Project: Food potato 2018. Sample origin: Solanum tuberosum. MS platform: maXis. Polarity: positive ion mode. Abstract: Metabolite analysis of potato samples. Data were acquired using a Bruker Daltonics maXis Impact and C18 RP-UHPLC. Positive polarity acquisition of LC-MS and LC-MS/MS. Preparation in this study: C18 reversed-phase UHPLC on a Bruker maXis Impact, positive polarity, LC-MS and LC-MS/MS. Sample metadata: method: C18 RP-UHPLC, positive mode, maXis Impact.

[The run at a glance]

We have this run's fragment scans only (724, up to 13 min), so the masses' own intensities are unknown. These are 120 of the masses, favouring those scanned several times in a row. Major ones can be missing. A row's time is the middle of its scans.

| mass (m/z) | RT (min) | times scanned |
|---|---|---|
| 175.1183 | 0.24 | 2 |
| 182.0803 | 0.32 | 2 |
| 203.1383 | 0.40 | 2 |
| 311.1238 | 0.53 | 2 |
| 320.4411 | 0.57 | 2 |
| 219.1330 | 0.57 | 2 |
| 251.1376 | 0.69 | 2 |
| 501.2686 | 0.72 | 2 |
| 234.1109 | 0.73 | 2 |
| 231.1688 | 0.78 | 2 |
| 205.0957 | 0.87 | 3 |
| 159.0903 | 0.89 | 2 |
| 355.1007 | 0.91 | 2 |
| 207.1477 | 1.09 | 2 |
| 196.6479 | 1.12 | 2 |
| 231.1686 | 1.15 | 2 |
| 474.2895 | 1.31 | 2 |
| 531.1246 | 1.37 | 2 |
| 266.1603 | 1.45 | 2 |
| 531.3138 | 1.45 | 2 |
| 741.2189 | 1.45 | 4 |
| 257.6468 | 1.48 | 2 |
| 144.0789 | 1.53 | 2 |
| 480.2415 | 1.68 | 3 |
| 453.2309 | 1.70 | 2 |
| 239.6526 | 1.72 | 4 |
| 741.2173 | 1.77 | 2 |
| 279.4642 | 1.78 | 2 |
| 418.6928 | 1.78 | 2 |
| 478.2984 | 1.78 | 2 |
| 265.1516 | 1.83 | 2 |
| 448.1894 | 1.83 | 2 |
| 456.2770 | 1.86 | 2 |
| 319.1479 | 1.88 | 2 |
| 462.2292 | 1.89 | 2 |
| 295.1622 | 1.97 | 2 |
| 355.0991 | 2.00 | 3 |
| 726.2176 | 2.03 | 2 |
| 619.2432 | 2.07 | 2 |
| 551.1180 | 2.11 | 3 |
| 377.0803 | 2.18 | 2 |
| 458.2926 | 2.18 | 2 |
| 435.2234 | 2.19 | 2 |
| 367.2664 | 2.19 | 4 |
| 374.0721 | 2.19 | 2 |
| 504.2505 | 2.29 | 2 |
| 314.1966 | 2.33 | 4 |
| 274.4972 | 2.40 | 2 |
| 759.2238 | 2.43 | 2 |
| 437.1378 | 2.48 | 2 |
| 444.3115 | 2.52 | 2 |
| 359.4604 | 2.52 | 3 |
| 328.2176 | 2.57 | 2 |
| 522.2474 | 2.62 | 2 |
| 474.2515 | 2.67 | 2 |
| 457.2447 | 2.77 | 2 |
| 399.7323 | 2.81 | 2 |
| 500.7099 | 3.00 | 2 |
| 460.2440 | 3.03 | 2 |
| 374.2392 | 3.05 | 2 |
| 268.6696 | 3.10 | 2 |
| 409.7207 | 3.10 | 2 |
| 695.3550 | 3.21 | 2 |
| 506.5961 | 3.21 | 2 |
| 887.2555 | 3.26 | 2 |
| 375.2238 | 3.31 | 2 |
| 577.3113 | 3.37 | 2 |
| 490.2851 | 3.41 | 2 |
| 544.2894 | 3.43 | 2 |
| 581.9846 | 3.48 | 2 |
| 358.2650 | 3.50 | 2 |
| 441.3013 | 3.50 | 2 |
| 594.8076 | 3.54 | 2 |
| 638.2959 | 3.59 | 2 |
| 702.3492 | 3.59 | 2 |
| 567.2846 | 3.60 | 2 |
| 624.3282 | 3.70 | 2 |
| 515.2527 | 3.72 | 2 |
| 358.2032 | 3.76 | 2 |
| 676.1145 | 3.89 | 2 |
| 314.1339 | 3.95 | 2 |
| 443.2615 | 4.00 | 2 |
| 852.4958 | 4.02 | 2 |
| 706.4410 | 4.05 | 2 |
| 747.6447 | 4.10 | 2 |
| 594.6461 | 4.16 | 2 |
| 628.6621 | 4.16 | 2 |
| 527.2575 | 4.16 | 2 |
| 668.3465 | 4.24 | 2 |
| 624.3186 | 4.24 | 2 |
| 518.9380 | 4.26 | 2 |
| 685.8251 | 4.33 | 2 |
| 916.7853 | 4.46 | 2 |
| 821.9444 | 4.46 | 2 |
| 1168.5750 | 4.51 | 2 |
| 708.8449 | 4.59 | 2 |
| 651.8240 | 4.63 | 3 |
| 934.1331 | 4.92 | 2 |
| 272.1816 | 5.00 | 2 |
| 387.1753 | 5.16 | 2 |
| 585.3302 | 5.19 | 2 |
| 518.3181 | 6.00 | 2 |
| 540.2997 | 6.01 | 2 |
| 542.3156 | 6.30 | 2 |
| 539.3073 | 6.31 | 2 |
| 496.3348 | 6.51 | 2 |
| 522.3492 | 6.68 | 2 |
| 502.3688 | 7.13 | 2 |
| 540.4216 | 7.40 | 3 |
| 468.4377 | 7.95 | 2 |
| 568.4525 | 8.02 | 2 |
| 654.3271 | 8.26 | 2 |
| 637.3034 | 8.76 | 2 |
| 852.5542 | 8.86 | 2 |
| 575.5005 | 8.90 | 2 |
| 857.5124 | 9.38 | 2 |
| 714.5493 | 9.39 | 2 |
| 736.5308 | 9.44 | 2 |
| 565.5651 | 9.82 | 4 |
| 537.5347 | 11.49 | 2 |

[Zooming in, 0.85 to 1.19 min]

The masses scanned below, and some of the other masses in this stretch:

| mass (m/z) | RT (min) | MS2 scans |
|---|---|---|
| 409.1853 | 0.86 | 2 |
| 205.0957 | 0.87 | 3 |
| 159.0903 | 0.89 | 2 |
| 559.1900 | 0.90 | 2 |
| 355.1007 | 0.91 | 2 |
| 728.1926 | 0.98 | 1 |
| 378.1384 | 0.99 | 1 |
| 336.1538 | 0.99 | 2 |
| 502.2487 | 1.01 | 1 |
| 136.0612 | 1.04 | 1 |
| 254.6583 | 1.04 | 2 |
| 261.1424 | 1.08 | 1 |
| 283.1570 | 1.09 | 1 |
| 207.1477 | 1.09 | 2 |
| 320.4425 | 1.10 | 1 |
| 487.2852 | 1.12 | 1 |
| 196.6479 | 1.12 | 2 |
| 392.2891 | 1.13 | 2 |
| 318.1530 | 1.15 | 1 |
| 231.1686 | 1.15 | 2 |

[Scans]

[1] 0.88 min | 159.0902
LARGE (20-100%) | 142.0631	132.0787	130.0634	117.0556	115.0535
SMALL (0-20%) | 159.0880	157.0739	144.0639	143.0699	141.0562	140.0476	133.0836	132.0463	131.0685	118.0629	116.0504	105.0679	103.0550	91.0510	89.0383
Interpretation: Likely formula C10H10N2 ([M+H]+, ion C10H11N2+). Estimated probability 0.94. Likely class: Indoles and derivatives.
Assigned peaks:
- 142.0631: C10H8N+ (NH3 lost)
- 132.0787: C9H10N+ (HCN lost)
- 130.0634: C9H8N+ (CH3N lost)
- 118.0629: C8H8N+ (C2H3N lost)
- 115.0535: C9H7+ (CH4N2 lost)
- 105.0679: C8H9+ (C2H2N2 lost)
- 89.0383: C7H5+ (C3H6N2 lost)
Chance of each structure for C10H10N2 [M+H]+:
- 1,2,3,4-tetrahydropyrrolo[2,3-b]indole, c1ccc2c3c([nH]c2c1)NCC3 (0.39)
- 3-(aziridin-2-yl)-1H-indole, c1ccc2c(C3CN3)c[nH]c2c1 (0.10)
- 2-(1H-indol-3-yl)ethanimine, N=CCc1c[nH]c2ccccc12 (0.06)
- something else (0.45)

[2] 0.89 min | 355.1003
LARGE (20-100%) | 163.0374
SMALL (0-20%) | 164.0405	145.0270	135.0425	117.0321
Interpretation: [M+H]+, C16H18O9, O=C(C=Cc1ccc(O)c(O)c1)OC1CC(O)(C(=O)O)CC(O)C1O, Chlorogenic Acid [level 2] The spectrum does not separate it from Cryptochlorogenic acid (O=C(C=Cc1ccc(O)c(O)c1)OC1C(O)CC(O)(C(=O)O)CC1O). Class: Organooxygen compounds.
Assigned peaks:
- 163.0374: C9H7O3+
- 145.0270: C9H5O2+
- 135.0425: C8H7O2+
- 117.0321: C8H5O+

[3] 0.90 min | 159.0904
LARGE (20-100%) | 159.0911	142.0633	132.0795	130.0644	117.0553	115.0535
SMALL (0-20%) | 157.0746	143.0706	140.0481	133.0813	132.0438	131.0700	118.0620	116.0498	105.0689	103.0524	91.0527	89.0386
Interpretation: Likely formula C10H10N2 ([M+H]+, ion C10H11N2+). Estimated probability 0.94. Likely class: Indoles and derivatives.
Assigned peaks:
- 159.0911: precursor
- 142.0633: C10H8N+ (NH3 lost)
- 132.0795: C9H10N+ (HCN lost)
- 130.0644: C9H8N+ (CH3N lost)
- 116.0498: C8H6N+ (C2H5N lost)
- 115.0535: C9H7+ (CH4N2 lost)
- 105.0689: C8H9+ (C2H2N2 lost)
- 103.0524: C8H7+ (C2H4N2 lost)
- 91.0527: C7H7+ (C3H4N2 lost)
Chance of each structure for C10H10N2 [M+H]+:
- 1,2,3,4-tetrahydropyrrolo[2,3-b]indole, c1ccc2c3c([nH]c2c1)NCC3 (0.39)
- 3-(aziridin-2-yl)-1H-indole, c1ccc2c(C3CN3)c[nH]c2c1 (0.10)
- 2-(1H-indol-3-yl)ethanimine, N=CCc1c[nH]c2ccccc12 (0.06)
- something else (0.45)

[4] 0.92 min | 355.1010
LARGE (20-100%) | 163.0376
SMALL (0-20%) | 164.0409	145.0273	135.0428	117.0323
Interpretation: Level 2: Chlorogenic Acid | C16H18O9 | [M+H]+ | O=C(C=Cc1ccc(O)c(O)c1)OC1CC(O)(C(=O)O)CC(O)C1O Could also be Cryptochlorogenic acid (O=C(C=Cc1ccc(O)c(O)c1)OC1C(O)CC(O)(C(=O)O)CC1O).
Assigned peaks:
- 163.0376: C9H7O3+
- 145.0273: C9H5O2+
- 135.0428: C8H7O2+
- 117.0323: C8H5O+

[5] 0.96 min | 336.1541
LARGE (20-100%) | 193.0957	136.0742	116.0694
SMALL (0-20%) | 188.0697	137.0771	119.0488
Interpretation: Likely formula C16H21N3O5 ([M+H]+, ion C16H22N3O5+). Estimated probability 1.00. Likely class: Carboxylic acids and derivatives.
Assigned peaks:
- 193.0957: C10H13N2O2+
- 119.0488: C8H7O+
- 116.0694: C5H10NO2+
Chance of each structure for C16H21N3O5 [M+H]+:
- Gly-Tyr-Pro, NCC(=O)NC(Cc1ccc(O)cc1)C(=O)N1CCCC1C(=O)O (0.43)
- Tyr-Gly-Pro, NC(Cc1ccc(O)cc1)C(=O)NCC(=O)N1CCCC1C(=O)O (0.05)
- something else (0.52)

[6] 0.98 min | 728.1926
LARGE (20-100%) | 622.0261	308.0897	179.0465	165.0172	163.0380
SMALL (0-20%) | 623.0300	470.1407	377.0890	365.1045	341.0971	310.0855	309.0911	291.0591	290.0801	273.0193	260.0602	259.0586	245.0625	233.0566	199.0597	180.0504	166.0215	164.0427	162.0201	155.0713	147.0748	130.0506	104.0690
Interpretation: Likely formula C30H37N3O16S ([M+H]+, ion C30H38N3O16S+). Estimated probability 0.77. Likely class: Carboxylic acids and derivatives.
Assigned peaks:
- 199.0597: C9H11O5+
- 165.0172: C8H5O4+
- 163.0380: C9H7O3+
- 162.0201: C5H8NO3S+
- 104.0690: C4H10NO2+

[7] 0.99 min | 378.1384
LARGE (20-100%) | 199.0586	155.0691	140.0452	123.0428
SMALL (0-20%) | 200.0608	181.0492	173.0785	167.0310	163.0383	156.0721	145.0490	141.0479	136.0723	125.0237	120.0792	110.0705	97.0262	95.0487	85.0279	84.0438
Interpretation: [M+NH4]+ of C15H20O10: Glucosyringic acid, COc1cc(C(=O)O)cc(OC)c1OC1OC(CO)C(O)C(O)C1O, or an isomer much like it. Estimated probability 0.93. Likely class: Tannins.
Assigned peaks:
- 199.0586: C9H11O5+
- 181.0492: C9H9O4+
- 173.0785: C8H13O4+
- 167.0310: C8H7O4+
- 155.0691: C8H11O3+
- 145.0490: C6H9O4+
- 123.0428: C7H7O2+
- 95.0487: C6H7O+
- 85.0279: C4H5O2+
Chance of each structure for C15H20O10 [M+NH4]+:
- Glucosyringic acid, COc1cc(C(=O)O)cc(OC)c1OC1OC(CO)C(O)C(O)C1O (0.40)
- Benzoic acid + 1O, 2MeO, O-Hex, COc1cc(C(=O)OC2OC(CO)C(O)C(O)C2O)cc(OC)c1O (0.12)
- something else (0.48)

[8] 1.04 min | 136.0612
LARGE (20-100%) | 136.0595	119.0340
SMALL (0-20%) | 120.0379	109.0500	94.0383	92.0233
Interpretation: The ion is C5H6N5+. Estimated probability 1.00. Likely class: Imidazopyrimidines.
Assigned peaks:
- 119.0340: C5H3N4+ (NH3 lost)
- 109.0500: C4H5N4+ (HCN lost)
- 94.0383: C4H4N3+ (CH2N2 lost)
- 92.0233: C4H2N3+ (CH4N2 lost)

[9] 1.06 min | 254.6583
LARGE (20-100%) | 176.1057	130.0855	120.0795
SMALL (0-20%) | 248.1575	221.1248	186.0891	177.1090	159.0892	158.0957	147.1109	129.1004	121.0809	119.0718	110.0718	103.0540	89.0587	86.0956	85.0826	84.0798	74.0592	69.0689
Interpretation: No confident formula. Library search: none.

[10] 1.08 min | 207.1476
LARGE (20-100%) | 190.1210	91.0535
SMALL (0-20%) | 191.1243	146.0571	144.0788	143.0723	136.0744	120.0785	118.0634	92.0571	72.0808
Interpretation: Likely formula C12H18N2O ([M+H]+, ion C12H19N2O+). Estimated probability 1.00. Likely class: Benzene and substituted derivatives.
Assigned peaks:
- 190.1210: C12H16NO+ (NH3 lost)
- 118.0634: C8H8N+ (C4H11NO lost)
- 91.0535: C7H7+
- 72.0808: C4H10N+
Chance of each structure for C12H18N2O [M+H]+:
- N-(4-aminobutyl)-2-phenylacetamide, NCCCCNC(=O)Cc1ccccc1 (in silico) (0.21)
- something else (0.79)

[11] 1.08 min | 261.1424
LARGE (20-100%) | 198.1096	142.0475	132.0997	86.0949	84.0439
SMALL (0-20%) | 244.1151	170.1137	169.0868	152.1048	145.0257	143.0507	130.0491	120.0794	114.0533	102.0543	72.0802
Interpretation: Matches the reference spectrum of gamma-Glutamylleucine. Formula C11H20N2O5, ion [M+H]+, structure CC(C)CC(N=C(O)CCC(N)C(=O)O)C(=O)O. Regioisomers cannot be ruled out by MS2. (Carboxylic acids and derivatives).
Assigned peaks:
- 244.1151: C11H18NO5+ (NH3 lost)
- 198.1096: C10H16NO3+ (CH5NO2 lost)
- 152.1048: C9H14NO+
- 142.0475: C6H8NO3+
- 132.0997: C6H14NO2+
- 130.0491: C5H8NO3+
- 114.0533: C5H8NO2+
- 86.0949: C5H12N+
- 84.0439: C4H6NO+

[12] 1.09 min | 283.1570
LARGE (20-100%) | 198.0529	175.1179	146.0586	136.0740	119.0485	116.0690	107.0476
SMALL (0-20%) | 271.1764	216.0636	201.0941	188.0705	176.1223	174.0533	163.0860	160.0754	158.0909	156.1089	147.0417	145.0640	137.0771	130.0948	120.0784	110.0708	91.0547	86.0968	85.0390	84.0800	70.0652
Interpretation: Fragments with one fitting formula: 130.0948 C5H12N3O+, 116.0690 C5H10NO2+, 86.0968 C5H12N+, 85.0390 C3H5N2O+, 84.0800 C5H10N+, 70.0652 C4H8N+. Often a marker: 86.0968 (leucine or isoleucine immonium); isomers are possible. No confident formula. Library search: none.

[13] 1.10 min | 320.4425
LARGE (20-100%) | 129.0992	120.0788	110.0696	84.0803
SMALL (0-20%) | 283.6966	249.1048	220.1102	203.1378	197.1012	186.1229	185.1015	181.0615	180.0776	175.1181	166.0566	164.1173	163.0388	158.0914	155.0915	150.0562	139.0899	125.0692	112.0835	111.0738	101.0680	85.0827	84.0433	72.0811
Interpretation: Fragments with one fitting formula: 84.0803 C5H10N+, 72.0811 C4H10N+. Often a marker: 84.0803 (lysine or pipecolate immonium); isomers are possible. No confident formula. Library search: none.

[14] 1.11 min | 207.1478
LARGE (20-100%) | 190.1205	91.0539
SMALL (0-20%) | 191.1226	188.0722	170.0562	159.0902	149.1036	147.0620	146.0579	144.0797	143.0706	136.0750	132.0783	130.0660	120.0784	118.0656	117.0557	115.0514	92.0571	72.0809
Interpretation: Likely formula C12H18N2O ([M+H]+, ion C12H19N2O+). Estimated probability 0.98. Likely class: Benzene and substituted derivatives.
Assigned peaks:
- 190.1205: C12H16NO+ (NH3 lost)
- 159.0902: C10H11N2+
- 144.0797: C10H10N+
- 132.0783: C9H10N+ (C3H9NO lost)
- 118.0656: C8H8N+ (C4H11NO lost)
- 91.0539: C7H7+
- 72.0809: C4H10N+
Chance of each structure for C12H18N2O [M+H]+:
- N-(4-aminobutyl)-2-phenylacetamide, NCCCCNC(=O)Cc1ccccc1 (in silico) (0.21)
- something else (0.79)

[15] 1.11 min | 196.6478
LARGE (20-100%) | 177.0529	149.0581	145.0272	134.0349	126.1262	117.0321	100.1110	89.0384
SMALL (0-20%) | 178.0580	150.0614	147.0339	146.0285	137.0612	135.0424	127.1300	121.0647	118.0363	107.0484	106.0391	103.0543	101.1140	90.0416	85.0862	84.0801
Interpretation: No confident formula. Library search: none.

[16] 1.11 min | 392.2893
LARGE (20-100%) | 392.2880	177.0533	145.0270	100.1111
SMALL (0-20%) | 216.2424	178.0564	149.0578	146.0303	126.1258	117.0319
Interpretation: Likely formula C22H37N3O3 ([M+H]+, ion C22H38N3O3+). Estimated probability 0.96.
Assigned peaks:
- 392.2880: precursor
- 177.0533: C10H9O3+
- 145.0270: C9H5O2+
- 126.1258: C8H16N+
- 117.0319: C8H5O+
- 100.1111: C6H14N+
Chance of each structure for C22H37N3O3 [M+H]+:
- COc1cc(C=CC(=O)N(CCCCN(C)C)CCCCN(C)C)ccc1O (in silico) (0.21)
- something else (0.79)

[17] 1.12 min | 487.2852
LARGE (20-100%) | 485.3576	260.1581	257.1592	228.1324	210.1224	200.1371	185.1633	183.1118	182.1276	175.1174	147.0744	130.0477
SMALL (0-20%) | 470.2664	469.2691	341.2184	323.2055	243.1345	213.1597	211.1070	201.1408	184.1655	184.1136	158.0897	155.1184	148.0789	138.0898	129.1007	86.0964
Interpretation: Likely formula C21H38N6O7 ([M+H]+, ion C21H39N6O7+). Estimated probability 0.97. Likely class: Polypeptides.
Assigned peaks:
- 469.2691: C21H37N6O6+ (H2O lost)
- 260.1581: C11H22N3O4+
- 257.1592: C11H21N4O3+
- 228.1324: C10H18N3O3+
- 213.1597: C11H21N2O2+
- 211.1070: C10H15N2O3+
- 210.1224: C10H16N3O2+
- 200.1371: C9H18N3O2+
- 185.1633: C10H21N2O+
- 183.1118: C9H15N2O2+
- 182.1276: C9H16N3O+
- 175.1174: C6H15N4O2+
- 147.0744: C5H11N2O3+
- 138.0898: C8H12NO+
- 86.0964: C5H12N+
Chance of each structure for C21H38N6O7 [M+H]+:
- CC(C)CC(NC(=O)C(NC(=O)C(N)CCC(N)=O)C(C)C)C(=O)NC(CCC(N)=O)C(=O)O (in silico) (0.11)
- CCC(C)C(NC(=O)C(NC(=O)C(N)CCC(N)=O)C(C)C)C(=O)NC(CCC(N)=O)C(=O)O (in silico) (0.04)
- something else (0.85)

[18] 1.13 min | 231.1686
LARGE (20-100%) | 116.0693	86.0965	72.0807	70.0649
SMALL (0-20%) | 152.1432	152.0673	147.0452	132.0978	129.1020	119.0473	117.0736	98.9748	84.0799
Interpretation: Likely formula C11H22N2O3 ([M+H]+, ion C11H23N2O3+). Estimated probability 0.98.
Assigned peaks:
- 152.1432: C10H18N+ (CH5NO3 lost)
- 119.0473: C8H7O+
- 116.0693: C5H10NO2+
- 86.0965: C5H12N+
- 84.0799: C5H10N+
- 72.0807: C4H10N+
- 70.0649: C4H8N+

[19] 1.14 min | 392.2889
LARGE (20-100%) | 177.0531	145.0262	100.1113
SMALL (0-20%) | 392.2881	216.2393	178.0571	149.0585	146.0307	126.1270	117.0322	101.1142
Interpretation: Likely formula C22H37N3O3 ([M+H]+, ion C22H38N3O3+). Estimated probability 0.95.
Assigned peaks:
- 392.2881: precursor
- 177.0531: C10H9O3+
- 149.0585: C9H9O2+
- 145.0262: C9H5O2+
- 126.1270: C8H16N+
- 117.0322: C8H5O+
- 100.1113: C6H14N+
Chance of each structure for C22H37N3O3 [M+H]+:
- COc1cc(C=CC(=O)N(CCCCN(C)C)CCCCN(C)C)ccc1O (in silico) (0.21)
- something else (0.79)

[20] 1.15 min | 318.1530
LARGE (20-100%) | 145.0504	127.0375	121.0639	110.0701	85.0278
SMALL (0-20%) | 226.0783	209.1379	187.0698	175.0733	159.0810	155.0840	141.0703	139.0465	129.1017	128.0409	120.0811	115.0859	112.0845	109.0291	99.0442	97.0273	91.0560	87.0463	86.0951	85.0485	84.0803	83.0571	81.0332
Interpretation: The ion is C14H24NO7+. Estimated probability 1.00. Likely class: Organooxygen compounds.
Assigned peaks:
- 209.1379: C9H21O5+
- 175.0733: C11H11O2+
- 155.0840: C12H11+
- 141.0703: C11H9+
- 127.0375: C6H7O3+
- 121.0639: C8H9O+
- 109.0291: C6H5O2+
- 99.0442: C5H7O2+
- 97.0273: C5H5O2+
- 85.0278: C4H5O2+
- 81.0332: C5H5O+

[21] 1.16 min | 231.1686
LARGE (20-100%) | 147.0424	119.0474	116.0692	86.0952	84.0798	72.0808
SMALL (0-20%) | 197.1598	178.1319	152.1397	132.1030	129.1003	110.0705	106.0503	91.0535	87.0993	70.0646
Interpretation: Likely formula C11H22N2O3 ([M+H]+, ion C11H23N2O3+). Estimated probability 0.91. Likely class: Carboxylic acids and derivatives. This scan alone may not settle the call.
Assigned peaks:
- 119.0474: C8H7O+
- 116.0692: C5H10NO2+
- 91.0535: C7H7+
- 86.0952: C5H12N+
- 84.0798: C5H10N+
- 72.0808: C4H10N+
- 70.0646: C4H8N+
Chance of each structure for C11H22N2O3 [M+H]+:
- Valylleucine, CC(C)CC(NC(=O)C(N)C(C)C)C(=O)O (0.10)
- ValylIsoleucine, CCC(C)C(NC(=O)C(N)C(C)C)C(=O)O (0.09)
- something else (0.81)

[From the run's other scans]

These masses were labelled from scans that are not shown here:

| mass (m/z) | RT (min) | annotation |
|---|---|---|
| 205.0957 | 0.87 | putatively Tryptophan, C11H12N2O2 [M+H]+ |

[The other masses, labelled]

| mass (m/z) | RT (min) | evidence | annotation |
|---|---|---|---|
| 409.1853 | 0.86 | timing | probably [2M+H]+ of the molecule that gives 205.0957 (putatively Tryptophan) |
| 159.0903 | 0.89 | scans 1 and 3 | probably C10H10N2 [M+H]+ |
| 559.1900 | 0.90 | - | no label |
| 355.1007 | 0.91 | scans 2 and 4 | putatively Chlorogenic Acid or an isomer, C16H18O9 [M+H]+ |
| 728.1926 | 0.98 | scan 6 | probably C30H37N3O16S [M+H]+ |
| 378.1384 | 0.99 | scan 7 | Glucosyringic acid or an isomer, C15H20O10 [M+NH4]+ |
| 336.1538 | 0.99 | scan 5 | probably C16H21N3O5 [M+H]+ |
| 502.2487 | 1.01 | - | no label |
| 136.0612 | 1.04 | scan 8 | C5H6N5+ |
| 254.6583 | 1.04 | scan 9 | no label |
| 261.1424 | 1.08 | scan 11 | putatively gamma-Glutamylleucine or an isomer, C11H20N2O5 [M+H]+ |
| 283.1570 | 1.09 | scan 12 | no label |
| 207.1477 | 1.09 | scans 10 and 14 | probably C12H18N2O [M+H]+ |
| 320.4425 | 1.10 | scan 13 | no label |
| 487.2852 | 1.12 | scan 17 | probably C21H38N6O7 [M+H]+ |
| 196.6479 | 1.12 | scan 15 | no label |
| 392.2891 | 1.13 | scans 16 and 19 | probably C22H37N3O3 [M+H]+ |
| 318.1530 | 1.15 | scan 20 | C14H24NO7+ |
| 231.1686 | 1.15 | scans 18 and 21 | probably C11H22N2O3 [M+H]+ |

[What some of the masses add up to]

- At 0.87 min, 2 masses probably come from one molecule, putatively Tryptophan (C11H12N2O2): 205.0957 [M+H]+ and 409.1853 [2M+H]+.